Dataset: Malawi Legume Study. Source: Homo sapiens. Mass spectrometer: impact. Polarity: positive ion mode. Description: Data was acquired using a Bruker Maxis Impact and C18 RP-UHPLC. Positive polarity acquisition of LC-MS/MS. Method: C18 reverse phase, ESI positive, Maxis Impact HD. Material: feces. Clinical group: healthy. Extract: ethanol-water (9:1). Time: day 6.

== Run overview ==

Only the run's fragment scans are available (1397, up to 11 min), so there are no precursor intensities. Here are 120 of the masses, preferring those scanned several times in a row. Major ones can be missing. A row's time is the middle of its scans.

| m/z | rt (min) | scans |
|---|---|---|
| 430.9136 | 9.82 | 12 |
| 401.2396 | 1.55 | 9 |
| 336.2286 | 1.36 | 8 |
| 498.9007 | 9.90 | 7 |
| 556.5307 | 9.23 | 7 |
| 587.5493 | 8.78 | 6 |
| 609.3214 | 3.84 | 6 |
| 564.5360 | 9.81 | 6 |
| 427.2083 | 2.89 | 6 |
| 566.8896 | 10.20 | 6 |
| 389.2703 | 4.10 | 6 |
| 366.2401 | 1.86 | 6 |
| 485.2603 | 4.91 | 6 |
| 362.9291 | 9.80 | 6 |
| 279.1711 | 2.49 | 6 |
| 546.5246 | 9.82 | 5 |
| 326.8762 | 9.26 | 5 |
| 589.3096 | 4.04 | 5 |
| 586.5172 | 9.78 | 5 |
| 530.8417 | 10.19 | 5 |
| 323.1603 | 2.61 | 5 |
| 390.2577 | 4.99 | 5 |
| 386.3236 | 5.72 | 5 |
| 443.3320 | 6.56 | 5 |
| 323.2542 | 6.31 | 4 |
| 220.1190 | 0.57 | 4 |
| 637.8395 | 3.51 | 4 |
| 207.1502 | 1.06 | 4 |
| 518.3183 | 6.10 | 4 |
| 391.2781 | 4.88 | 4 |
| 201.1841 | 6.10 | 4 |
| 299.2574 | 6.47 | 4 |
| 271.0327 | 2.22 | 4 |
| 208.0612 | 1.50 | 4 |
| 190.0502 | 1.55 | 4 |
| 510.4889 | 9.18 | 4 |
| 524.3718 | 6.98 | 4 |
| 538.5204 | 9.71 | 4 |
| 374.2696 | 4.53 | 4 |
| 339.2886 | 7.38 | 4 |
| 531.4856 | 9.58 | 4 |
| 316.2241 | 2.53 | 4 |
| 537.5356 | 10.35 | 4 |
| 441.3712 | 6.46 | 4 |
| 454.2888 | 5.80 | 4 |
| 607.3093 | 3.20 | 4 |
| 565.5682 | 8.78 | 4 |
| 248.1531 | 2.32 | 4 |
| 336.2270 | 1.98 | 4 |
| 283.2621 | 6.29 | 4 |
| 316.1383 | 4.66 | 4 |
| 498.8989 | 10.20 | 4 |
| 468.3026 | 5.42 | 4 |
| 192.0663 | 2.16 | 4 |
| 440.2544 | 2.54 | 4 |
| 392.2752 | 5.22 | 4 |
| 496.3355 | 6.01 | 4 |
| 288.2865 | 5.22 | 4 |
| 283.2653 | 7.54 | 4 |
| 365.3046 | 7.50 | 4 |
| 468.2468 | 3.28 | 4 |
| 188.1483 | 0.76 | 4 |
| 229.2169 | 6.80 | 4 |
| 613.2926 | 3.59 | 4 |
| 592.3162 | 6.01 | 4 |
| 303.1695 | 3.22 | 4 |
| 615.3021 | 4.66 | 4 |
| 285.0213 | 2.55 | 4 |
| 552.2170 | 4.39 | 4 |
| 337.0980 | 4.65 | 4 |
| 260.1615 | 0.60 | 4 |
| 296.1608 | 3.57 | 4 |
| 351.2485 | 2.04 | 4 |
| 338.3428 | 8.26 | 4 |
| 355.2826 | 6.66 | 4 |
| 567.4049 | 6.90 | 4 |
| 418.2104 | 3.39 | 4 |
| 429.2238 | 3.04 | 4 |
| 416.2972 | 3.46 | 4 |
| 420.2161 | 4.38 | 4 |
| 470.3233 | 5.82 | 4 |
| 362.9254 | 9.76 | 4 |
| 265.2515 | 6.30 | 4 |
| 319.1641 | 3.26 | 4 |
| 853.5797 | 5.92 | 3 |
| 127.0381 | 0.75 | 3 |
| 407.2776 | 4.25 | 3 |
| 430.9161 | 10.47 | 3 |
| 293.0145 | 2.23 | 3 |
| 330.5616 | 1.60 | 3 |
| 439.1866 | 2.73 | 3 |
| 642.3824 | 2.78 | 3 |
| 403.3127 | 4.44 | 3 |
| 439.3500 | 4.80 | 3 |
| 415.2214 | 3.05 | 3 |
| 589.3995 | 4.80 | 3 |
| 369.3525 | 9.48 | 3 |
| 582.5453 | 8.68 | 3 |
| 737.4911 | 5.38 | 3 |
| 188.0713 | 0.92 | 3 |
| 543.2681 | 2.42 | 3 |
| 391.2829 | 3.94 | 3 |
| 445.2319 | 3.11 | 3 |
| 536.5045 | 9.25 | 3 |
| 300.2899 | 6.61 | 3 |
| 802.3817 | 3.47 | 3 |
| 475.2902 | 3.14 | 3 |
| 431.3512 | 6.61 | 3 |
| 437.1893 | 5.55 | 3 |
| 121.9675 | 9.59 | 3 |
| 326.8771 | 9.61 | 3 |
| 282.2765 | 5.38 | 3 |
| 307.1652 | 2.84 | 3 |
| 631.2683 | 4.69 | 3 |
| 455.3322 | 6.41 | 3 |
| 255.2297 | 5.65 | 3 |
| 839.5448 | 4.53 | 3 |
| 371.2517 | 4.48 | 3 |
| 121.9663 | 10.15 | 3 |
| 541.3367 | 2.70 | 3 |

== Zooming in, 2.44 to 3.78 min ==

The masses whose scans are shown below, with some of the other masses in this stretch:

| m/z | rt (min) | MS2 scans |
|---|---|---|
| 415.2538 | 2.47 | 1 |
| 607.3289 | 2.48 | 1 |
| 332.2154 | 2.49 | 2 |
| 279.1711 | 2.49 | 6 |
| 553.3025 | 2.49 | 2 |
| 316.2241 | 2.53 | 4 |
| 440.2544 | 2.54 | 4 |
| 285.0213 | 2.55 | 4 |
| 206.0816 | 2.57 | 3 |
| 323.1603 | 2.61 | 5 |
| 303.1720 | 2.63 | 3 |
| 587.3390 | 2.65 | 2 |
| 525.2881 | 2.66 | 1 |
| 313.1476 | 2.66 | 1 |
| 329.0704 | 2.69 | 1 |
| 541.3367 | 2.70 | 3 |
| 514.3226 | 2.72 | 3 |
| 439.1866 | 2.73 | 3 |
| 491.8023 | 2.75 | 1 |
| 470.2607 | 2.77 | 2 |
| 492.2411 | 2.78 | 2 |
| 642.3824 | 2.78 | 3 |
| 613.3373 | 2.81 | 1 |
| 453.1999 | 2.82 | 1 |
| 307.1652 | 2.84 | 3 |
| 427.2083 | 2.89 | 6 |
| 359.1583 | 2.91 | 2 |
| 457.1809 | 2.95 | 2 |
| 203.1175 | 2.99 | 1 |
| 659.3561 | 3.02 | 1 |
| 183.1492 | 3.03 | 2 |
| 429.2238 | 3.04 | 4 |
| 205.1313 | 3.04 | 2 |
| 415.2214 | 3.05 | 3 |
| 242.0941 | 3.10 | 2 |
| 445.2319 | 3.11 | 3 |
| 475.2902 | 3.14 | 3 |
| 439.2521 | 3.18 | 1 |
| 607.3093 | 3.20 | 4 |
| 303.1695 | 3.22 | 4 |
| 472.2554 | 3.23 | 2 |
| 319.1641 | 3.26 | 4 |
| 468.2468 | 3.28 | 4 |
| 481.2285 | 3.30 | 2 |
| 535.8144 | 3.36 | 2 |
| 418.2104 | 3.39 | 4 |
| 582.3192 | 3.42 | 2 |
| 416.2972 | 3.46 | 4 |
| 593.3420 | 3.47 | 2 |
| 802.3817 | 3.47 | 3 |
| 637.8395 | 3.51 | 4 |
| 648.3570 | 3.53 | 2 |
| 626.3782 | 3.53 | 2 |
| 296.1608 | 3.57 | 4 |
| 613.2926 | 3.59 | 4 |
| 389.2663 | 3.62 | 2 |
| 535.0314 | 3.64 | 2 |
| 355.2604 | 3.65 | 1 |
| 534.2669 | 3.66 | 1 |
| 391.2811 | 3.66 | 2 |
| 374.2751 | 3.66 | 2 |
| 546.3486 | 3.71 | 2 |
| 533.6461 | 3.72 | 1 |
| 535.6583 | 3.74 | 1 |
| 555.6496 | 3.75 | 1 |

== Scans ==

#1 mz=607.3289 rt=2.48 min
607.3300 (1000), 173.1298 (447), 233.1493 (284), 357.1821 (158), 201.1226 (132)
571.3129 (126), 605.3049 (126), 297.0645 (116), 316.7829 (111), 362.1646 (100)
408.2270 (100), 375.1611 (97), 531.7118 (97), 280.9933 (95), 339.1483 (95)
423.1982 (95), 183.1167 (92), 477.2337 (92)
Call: Unknown.

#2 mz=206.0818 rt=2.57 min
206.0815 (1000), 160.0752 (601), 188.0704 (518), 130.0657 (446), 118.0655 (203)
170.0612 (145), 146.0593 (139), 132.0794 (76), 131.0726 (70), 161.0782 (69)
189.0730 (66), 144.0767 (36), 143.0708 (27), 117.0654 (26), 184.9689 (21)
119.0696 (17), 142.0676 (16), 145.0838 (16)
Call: Neutral formula C11H11NO3 ([M+H]+); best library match Indolelactic acid, SMILES O=C(O)C(O)Cc1c[nH]c2ccccc12.
Peak assignments:
206.0815 C11H12NO3+ (precursor)
188.0704 C11H10NO2+
170.0612 C11H8NO+
160.0752 C10H10NO+
146.0593 C9H8NO+
130.0657 C9H8N+ indolylmethyl (quinolinium)
118.0655 C8H8N+ (piece *c1c[nH]c2ccccc12)

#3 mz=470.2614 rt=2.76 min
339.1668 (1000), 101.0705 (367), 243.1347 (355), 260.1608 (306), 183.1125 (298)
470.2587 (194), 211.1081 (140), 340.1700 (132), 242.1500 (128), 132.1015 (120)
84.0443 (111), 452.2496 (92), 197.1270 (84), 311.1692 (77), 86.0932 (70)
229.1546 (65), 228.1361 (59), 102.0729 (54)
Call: Ion C21H36N5O7+, likely [M+H]+ of C21H35N5O7; structure open. Class: Polypeptides.
Peak assignments:
470.2587 C21H36N5O7+ (precursor)
452.2496 C21H34N5O6+
339.1668 C15H23N4O5+
260.1608 C11H22N3O4+
243.1347 C11H19N2O4+
242.1500 C11H20N3O3+
229.1546 C11H21N2O3+
211.1081 C10H15N2O3+
183.1125 C9H15N2O2+
132.1015 C6H14NO2+
101.0705 C4H9N2O+
84.0443 C4H6NO+
Structure candidates for C21H35N5O7 [M+H]+, most likely first:
0.12 CC(C)CC(NC(=O)C(CCC(N)=O)NC(=O)C(NC(=O)C1CCC(=O)N1)C(C)C)C(=O)O (in silico)
0.07 CCC(C)C(NC(=O)C(CCC(N)=O)NC(=O)C(NC(=O)C1CCC(=O)N1)C(C)C)C(=O)O (in silico)
0.81 none of these

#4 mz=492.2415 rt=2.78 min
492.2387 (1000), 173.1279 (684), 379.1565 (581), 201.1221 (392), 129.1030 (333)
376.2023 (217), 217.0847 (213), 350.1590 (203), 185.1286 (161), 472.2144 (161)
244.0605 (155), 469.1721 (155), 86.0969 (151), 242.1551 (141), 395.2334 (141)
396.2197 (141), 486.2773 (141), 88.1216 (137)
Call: Elutes with scan 3, and the two masses fit one molecule, C21H35N5O7, as [M+H]+ there and [M+Na]+ here. So this ion is probably C21H35N5NaO7+.
Peak assignments:
492.2387 C21H35N5NaO7+ (precursor)
396.2197 C16H31N5NaO5+
379.1565 C15H24N4NaO6+
242.1551 C16H20NO+
185.1286 C9H17N2O2+
173.1279 C8H17N2O2+
129.1030 C6H13N2O+
86.0969 C5H12N+

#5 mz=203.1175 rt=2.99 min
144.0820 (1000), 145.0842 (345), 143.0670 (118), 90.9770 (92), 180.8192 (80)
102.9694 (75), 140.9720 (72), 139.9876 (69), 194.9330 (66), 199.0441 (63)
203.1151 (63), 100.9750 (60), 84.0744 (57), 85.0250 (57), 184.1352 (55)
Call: Ion formula probably C12H15N2O+.
Peak assignments:
144.0820 C10H10N+
Structure candidates for C12H14N2O [M+H]+, most likely first:
0.26 N-Acetyltryptamine, CC(=O)NCCc1c[nH]c2ccccc12
0.74 none of these

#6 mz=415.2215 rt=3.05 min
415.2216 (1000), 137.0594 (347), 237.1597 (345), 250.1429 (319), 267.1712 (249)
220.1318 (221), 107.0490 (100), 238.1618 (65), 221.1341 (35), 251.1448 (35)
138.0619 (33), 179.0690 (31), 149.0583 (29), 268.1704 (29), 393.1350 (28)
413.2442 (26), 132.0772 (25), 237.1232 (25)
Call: Ion C23H31N2O5+, likely [M+H]+ of C23H30N2O5; structure open. Class: Phenols.
Peak assignments:
415.2216 C23H31N2O5+ (precursor)
268.1704 C18H22NO+
267.1712 C14H23N2O3+
250.1429 C14H20NO3+
237.1597 C13H21N2O2+
237.1232 C12H17N2O3+
220.1318 C13H18NO2+
179.0690 C10H11O3+
137.0594 C8H9O2+
107.0490 C7H7O+
Structure candidates for C23H30N2O5 [M+H]+, most likely first:
0.20 COc1cc(CCC(=O)NCCCCNC(=O)CCc2ccc(O)cc2)ccc1O (in silico)
0.80 none of these

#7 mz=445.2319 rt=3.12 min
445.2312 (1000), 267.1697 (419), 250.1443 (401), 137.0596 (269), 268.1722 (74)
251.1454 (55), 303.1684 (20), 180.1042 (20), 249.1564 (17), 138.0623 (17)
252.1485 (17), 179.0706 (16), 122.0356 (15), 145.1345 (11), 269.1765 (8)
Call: [M+H]+ of C24H32N2O6; best candidate, uncertain: JBIR-94, COc1cc(CCC(=O)NCCCCNC(=O)CCc2ccc(O)c(OC)c2)ccc1O.
Peak assignments:
445.2312 C24H33N2O6+ (precursor)
267.1697 C14H23N2O3+
250.1443 C14H20NO3+
137.0596 C8H9O2+
Structure candidates for C24H32N2O6 [M+H]+, most likely first:
0.67 JBIR-94, COc1cc(CCC(=O)NCCCCNC(=O)CCc2ccc(O)c(OC)c2)ccc1O
0.33 none of these

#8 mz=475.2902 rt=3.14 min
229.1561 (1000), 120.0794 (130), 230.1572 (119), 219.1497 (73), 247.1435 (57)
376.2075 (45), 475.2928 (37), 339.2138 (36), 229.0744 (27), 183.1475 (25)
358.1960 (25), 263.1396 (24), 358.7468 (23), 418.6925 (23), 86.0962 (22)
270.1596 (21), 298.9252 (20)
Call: Ion C25H39N4O5+, likely [M+H]+ of C25H38N4O5; structure open.
Peak assignments:
475.2928 C25H39N4O5+ (precursor)
247.1435 C14H19N2O2+
229.1561 C11H21N2O3+
219.1497 C13H19N2O+
Structure candidates for C25H38N4O5 [M+H]+, most likely first:
0.12 CCC(C)C(NC(=O)C1CCCN1C(=O)C(Cc1ccccc1)NC(=O)C(N)C(C)C)C(=O)O (in silico)
0.05 CC(C)CC(NC(=O)C1CCCN1C(=O)C(Cc1ccccc1)NC(=O)C(N)C(C)C)C(=O)O (in silico)
0.83 none of these

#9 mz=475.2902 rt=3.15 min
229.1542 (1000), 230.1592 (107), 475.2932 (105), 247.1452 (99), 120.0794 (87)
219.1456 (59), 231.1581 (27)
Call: Ion formula C25H39N4O5+; adduct and structure open.
Peak assignments:
475.2932 C25H39N4O5+ (precursor)
247.1452 C14H19N2O2+
229.1542 C11H21N2O3+
219.1456 C8H19N4O3+

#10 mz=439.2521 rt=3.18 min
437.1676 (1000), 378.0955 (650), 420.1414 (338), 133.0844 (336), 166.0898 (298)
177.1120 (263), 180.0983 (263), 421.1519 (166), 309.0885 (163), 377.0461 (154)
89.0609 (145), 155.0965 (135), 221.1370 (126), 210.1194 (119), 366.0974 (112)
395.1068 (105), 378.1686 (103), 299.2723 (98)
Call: By mass alone: 89.0609 C4H9O2+.

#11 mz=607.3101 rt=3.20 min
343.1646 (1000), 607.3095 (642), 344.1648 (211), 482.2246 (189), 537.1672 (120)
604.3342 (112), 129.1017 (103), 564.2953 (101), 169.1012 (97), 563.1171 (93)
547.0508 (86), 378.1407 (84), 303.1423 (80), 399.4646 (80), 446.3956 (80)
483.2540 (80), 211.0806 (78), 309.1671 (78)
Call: Ion formula probably C33H43N4O7+. A better scan would help confirm this.
Peak assignments:
607.3095 C33H43N4O7+ (precursor)
344.1648 C23H22NO2+
343.1646 C19H23N2O4+
309.1671 C12H25N2O7+
211.0806 C7H15O7+
169.1012 C13H13+
129.1017 C6H13N2O+

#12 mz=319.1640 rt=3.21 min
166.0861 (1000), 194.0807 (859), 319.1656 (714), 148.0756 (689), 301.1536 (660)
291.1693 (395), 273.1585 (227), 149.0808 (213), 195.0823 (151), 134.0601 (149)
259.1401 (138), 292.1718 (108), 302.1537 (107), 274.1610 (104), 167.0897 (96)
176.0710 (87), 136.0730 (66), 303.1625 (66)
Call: Ion C17H23N2O4+, likely [M+H]+ of C17H22N2O4; structure open.
Peak assignments:
319.1656 C17H23N2O4+ (precursor)
301.1536 C17H21N2O3+
291.1693 C16H23N2O3+
273.1585 C16H21N2O2+
194.0807 C10H12NO3+
176.0710 C10H10NO2+
166.0861 C9H12NO2+
148.0756 C9H10NO+
134.0601 C8H8NO+

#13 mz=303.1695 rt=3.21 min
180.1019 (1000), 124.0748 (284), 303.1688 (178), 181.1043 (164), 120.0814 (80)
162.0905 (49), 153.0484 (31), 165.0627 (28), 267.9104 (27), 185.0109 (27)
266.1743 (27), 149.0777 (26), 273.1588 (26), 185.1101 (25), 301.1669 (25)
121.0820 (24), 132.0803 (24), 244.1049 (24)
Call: Ion formula probably C17H23N2O3+.
Peak assignments:
180.1019 C10H14NO2+
162.0905 C10H12NO+
124.0748 C7H10NO+
120.0814 C8H10N+

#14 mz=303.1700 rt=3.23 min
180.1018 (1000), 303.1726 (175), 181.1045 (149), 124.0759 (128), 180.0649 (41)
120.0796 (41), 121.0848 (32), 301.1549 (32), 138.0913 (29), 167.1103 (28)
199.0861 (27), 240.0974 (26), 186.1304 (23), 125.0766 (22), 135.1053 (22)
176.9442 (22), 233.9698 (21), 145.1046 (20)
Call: Ion formula probably C17H23N2O3+.
Peak assignments:
303.1726 C17H23N2O3+ (precursor)
180.1018 C10H14NO2+
180.0649 C9H10NO3+
124.0759 C7H10NO+
120.0796 C8H10N+

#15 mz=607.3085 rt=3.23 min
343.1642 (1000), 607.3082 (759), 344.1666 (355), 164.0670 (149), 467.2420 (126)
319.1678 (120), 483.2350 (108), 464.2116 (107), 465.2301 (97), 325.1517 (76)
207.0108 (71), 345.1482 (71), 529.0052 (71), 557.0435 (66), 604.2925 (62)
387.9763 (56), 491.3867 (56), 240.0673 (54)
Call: Ion formula probably C33H43N4O7+. A better scan would help confirm this.
Peak assignments:
607.3082 C33H43N4O7+ (precursor)
483.2350 C28H35O7+
467.2420 C28H35O6+
345.1482 C23H21O3+
325.1517 C14H21N4O5+
240.0673 C14H10NO3+
164.0670 C4H10N3O4+

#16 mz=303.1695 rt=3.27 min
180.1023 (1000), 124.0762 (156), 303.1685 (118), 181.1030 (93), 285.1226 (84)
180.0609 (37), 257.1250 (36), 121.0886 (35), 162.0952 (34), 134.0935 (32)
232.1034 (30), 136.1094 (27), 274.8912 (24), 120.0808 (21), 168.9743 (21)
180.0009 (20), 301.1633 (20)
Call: Ion C17H23N2O3+, likely [M+H]+ of C17H22N2O3; structure open. A better scan would help confirm this.
Peak assignments:
180.1023 C10H14NO2+
124.0762 C7H10NO+

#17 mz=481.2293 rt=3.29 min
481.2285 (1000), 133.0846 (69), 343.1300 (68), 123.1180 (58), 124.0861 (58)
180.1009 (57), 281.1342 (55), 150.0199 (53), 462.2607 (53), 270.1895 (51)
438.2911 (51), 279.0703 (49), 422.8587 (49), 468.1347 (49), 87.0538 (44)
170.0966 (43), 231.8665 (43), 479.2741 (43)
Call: Ion formula probably C25H34N2NaO6+. This ion alone may not settle the call.
Peak assignments:
481.2285 C25H34N2NaO6+ (precursor)
343.1300 C18H19N2O5+
170.0966 C12H12N+
150.0199 C7H4NO3+
123.1180 C9H15+

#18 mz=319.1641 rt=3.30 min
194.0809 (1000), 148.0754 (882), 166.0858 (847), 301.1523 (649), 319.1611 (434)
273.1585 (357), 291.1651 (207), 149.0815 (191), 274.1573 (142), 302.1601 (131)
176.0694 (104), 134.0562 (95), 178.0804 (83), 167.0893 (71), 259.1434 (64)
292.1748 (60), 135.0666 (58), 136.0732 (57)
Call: Ion C17H23N2O4+, likely [M+H]+ of C17H22N2O4; structure open.
Peak assignments:
273.1585 C16H21N2O2+
259.1434 C15H19N2O2+
194.0809 C10H12NO3+
176.0694 C10H10NO2+
166.0858 C9H12NO2+
148.0754 C9H10NO+

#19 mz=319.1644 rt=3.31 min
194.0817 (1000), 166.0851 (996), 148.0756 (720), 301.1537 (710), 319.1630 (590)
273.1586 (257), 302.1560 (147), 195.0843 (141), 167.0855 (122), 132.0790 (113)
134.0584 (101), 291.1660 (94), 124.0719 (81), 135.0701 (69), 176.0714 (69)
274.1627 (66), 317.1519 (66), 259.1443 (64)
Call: Ion C17H23N2O4+, likely [M+H]+ of C17H22N2O4; structure open.
Peak assignments:
319.1630 C17H23N2O4+ (precursor)
301.1537 C17H21N2O3+
273.1586 C16H21N2O2+
259.1443 C15H19N2O2+
194.0817 C10H12NO3+
176.0714 C10H10NO2+
166.0851 C9H12NO2+
148.0756 C9H10NO+

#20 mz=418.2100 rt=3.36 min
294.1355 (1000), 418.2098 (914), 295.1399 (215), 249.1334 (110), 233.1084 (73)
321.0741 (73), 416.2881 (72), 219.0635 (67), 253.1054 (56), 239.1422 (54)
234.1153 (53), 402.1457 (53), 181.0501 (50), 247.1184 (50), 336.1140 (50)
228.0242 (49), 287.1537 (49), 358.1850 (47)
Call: Ion formula probably C25H28N3O3+. A better scan would help confirm this.
Peak assignments:
418.2098 C25H28N3O3+ (precursor)
287.1537 C20H19N2+
239.1422 C17H19O+
233.1084 C16H13N2+

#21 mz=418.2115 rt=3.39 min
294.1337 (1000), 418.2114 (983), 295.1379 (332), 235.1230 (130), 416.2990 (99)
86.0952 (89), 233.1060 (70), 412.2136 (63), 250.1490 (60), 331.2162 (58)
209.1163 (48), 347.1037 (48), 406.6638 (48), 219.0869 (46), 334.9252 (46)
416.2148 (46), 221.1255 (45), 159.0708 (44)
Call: Ion formula probably C25H28N3O3+. A better scan would help confirm this.

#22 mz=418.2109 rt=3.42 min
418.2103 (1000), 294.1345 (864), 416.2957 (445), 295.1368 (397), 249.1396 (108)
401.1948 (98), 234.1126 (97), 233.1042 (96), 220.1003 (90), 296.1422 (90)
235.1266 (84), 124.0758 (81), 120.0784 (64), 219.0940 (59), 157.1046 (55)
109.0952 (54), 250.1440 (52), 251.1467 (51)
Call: Ion formula probably C25H28N3O3+. A better scan would help confirm this.
Peak assignments:
418.2103 C25H28N3O3+ (precursor)
249.1396 C17H17N2+
234.1126 C13H16NO3+
124.0758 C7H10NO+

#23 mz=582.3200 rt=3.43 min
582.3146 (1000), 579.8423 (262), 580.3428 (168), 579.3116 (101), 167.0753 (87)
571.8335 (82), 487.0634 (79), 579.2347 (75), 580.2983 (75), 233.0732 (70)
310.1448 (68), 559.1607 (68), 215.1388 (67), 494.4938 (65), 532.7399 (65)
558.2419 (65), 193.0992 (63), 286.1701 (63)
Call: Not annotated.

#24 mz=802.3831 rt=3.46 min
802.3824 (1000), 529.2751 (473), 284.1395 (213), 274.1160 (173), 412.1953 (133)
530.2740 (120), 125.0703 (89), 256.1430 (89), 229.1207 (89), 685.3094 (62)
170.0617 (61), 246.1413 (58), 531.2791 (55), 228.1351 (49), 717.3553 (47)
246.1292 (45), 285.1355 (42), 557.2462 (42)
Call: Ion C40H52N9O9+, likely [M+H]+ of C40H51N9O9; structure open. Class: Carboxylic acids and derivatives. A better scan would help confirm this.
Peak assignments:
802.3824 C40H52N9O9+ (precursor)
284.1395 C16H18N3O2+
228.1351 C10H18N3O3+
125.0703 C6H9N2O+

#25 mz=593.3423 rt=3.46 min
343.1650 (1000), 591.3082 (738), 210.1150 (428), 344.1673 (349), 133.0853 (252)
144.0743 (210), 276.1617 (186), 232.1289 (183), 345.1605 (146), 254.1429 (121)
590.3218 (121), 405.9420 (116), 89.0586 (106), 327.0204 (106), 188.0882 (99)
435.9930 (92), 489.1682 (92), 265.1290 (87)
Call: By mass alone: 89.0586 C4H9O2+.

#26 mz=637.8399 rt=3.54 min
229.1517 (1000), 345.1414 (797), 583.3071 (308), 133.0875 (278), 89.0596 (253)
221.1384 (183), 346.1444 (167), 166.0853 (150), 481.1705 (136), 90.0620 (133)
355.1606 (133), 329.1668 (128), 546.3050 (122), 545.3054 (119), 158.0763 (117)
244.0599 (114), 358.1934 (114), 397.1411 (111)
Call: By mass alone: 89.0596 C4H9O2+. Possible markers: 89.0596 (polyethylene glycol unit).

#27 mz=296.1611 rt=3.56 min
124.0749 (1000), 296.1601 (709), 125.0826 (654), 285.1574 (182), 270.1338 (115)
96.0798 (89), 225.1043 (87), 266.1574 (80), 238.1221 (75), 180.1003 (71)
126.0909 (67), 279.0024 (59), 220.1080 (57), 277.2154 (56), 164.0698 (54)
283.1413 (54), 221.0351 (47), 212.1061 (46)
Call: Ion formula probably C17H23NNaO2+. A better scan would help confirm this.
Peak assignments:
296.1601 C17H23NNaO2+ (precursor)
220.1080 C14H15NNa+
180.1003 C8H15NNaO2+
164.0698 C9H10NO2+
126.0909 C7H12NO+
124.0749 C7H10NO+
96.0798 C6H10N+

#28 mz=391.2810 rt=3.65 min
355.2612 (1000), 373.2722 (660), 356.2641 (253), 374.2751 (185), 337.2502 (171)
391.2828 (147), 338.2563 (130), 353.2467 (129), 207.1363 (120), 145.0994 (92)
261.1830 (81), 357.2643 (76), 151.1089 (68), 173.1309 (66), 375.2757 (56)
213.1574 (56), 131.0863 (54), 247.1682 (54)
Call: Ion formula C24H39O4+; adduct and structure open. Class: Steroids and steroid derivatives.
Peak assignments:
391.2828 C24H39O4+ (precursor)
373.2722 C24H37O3+
355.2612 C24H35O2+
337.2502 C24H33O+
261.1830 C17H25O2+
247.1682 C16H23O2+
131.0863 C10H11+
Structure candidates, most likely first:
0.06 3beta-Hydroxy-11-oxo-5beta-cholan-24-oic Acid, CC(CCC(=O)O)C1CCC2C3CCC4CC(O)CCC4(C)C3C(=O)CC12C as [M+H]+
0.04 cholic acid, CC(CCC(=O)O)C1CCC2C3C(O)CC4CC(O)CCC4(C)C3CC(O)C12C as [M+H-H2O]+
0.04 3a,7k-chenodeoxy-cholic-acid, CC(CCC(=O)O)C1CCC2C3C(=O)CC4CC(O)CCC4(C)C3CCC12C as [M+H]+
0.86 none of these

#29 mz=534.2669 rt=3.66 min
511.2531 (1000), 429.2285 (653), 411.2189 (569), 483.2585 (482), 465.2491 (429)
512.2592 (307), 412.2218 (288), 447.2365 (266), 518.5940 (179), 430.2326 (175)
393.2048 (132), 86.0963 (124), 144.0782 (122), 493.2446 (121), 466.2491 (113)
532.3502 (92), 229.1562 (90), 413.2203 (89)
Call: By mass alone: 86.0963 C5H12N+.

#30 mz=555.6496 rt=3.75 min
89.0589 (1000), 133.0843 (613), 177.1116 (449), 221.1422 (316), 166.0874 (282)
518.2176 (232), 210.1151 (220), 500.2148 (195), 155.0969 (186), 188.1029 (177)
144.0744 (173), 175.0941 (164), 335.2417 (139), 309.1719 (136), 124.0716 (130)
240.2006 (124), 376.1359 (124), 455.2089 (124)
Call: By mass alone: 89.0589 C4H9O2+. Possible markers: 89.0589 (polyethylene glycol unit).

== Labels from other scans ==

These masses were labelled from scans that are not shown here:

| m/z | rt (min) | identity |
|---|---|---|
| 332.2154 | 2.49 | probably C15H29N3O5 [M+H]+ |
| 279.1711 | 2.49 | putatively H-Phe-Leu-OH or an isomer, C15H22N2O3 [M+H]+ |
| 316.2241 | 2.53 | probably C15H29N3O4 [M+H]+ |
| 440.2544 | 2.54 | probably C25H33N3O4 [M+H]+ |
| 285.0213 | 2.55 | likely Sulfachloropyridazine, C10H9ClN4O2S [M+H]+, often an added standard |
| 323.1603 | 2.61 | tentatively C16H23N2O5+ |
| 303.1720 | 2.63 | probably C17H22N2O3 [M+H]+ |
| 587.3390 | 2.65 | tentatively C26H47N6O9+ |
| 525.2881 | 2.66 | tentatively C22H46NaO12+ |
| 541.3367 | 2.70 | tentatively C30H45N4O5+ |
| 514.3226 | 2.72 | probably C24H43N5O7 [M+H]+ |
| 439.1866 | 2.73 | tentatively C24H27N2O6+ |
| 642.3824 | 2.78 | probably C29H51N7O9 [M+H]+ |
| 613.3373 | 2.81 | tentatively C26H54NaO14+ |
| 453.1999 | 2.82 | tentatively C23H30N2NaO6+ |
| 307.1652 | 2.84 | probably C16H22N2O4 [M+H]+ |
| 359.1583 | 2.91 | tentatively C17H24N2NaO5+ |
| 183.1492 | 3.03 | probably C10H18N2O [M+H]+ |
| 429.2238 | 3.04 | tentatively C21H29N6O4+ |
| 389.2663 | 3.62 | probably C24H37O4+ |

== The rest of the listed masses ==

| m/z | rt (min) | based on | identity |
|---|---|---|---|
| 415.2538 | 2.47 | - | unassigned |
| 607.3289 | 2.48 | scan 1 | unassigned |
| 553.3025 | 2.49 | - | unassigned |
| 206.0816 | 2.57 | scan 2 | putatively Indolelactic acid, C11H11NO3 [M+H]+ |
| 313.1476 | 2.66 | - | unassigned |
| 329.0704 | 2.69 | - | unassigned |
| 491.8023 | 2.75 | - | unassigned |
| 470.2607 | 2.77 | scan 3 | probably C21H35N5O7 [M+H]+ |
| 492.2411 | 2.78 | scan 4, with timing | probably [M+Na]+ of the molecule that gives 470.2607 (C21H35N5O7) |
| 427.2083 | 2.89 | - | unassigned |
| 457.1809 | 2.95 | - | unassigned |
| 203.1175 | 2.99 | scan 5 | tentatively C12H15N2O+ |
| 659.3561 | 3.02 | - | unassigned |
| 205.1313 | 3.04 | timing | probably [M+Na]+ of the molecule that gives 183.1492 (C10H18N2O) |
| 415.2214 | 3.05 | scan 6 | probably C23H30N2O5 [M+H]+ |
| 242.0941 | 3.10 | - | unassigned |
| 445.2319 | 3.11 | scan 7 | tentatively JBIR-94, C24H32N2O6 [M+H]+ |
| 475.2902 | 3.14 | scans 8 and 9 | probably C25H38N4O5 [M+H]+ |
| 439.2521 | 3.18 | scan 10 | unassigned |
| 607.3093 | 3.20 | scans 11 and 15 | tentatively C33H43N4O7+ |
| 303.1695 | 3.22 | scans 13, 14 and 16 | probably C17H22N2O3 [M+H]+ |
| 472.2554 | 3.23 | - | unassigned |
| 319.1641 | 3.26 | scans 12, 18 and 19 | probably C17H22N2O4 [M+H]+ |
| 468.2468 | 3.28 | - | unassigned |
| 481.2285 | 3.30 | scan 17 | tentatively C25H34N2NaO6+ |
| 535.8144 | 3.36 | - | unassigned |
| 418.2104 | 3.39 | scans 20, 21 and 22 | tentatively C25H28N3O3+ |
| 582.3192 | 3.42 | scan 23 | unassigned |
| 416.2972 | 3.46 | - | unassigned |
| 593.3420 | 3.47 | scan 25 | unassigned |
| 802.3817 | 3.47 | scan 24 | probably C40H51N9O9 [M+H]+ |
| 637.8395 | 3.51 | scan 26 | unassigned |
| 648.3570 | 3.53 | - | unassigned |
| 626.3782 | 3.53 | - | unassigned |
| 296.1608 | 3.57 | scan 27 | tentatively C17H23NNaO2+ |
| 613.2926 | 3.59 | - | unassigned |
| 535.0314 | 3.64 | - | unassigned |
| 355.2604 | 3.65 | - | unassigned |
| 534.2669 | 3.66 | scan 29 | unassigned |
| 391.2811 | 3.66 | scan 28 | C24H39O4+ |
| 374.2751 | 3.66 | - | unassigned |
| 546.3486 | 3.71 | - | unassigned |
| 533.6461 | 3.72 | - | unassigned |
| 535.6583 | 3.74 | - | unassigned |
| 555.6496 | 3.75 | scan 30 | unassigned |

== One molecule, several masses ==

- At 2.77 min, 2 masses probably come from one molecule, C21H35N5O7: 470.2607 [M+H]+ and 492.2411 [M+Na]+.
- At 3.03 min, 2 masses probably come from one molecule, C10H18N2O: 183.1492 [M+H]+ and 205.1313 [M+Na]+.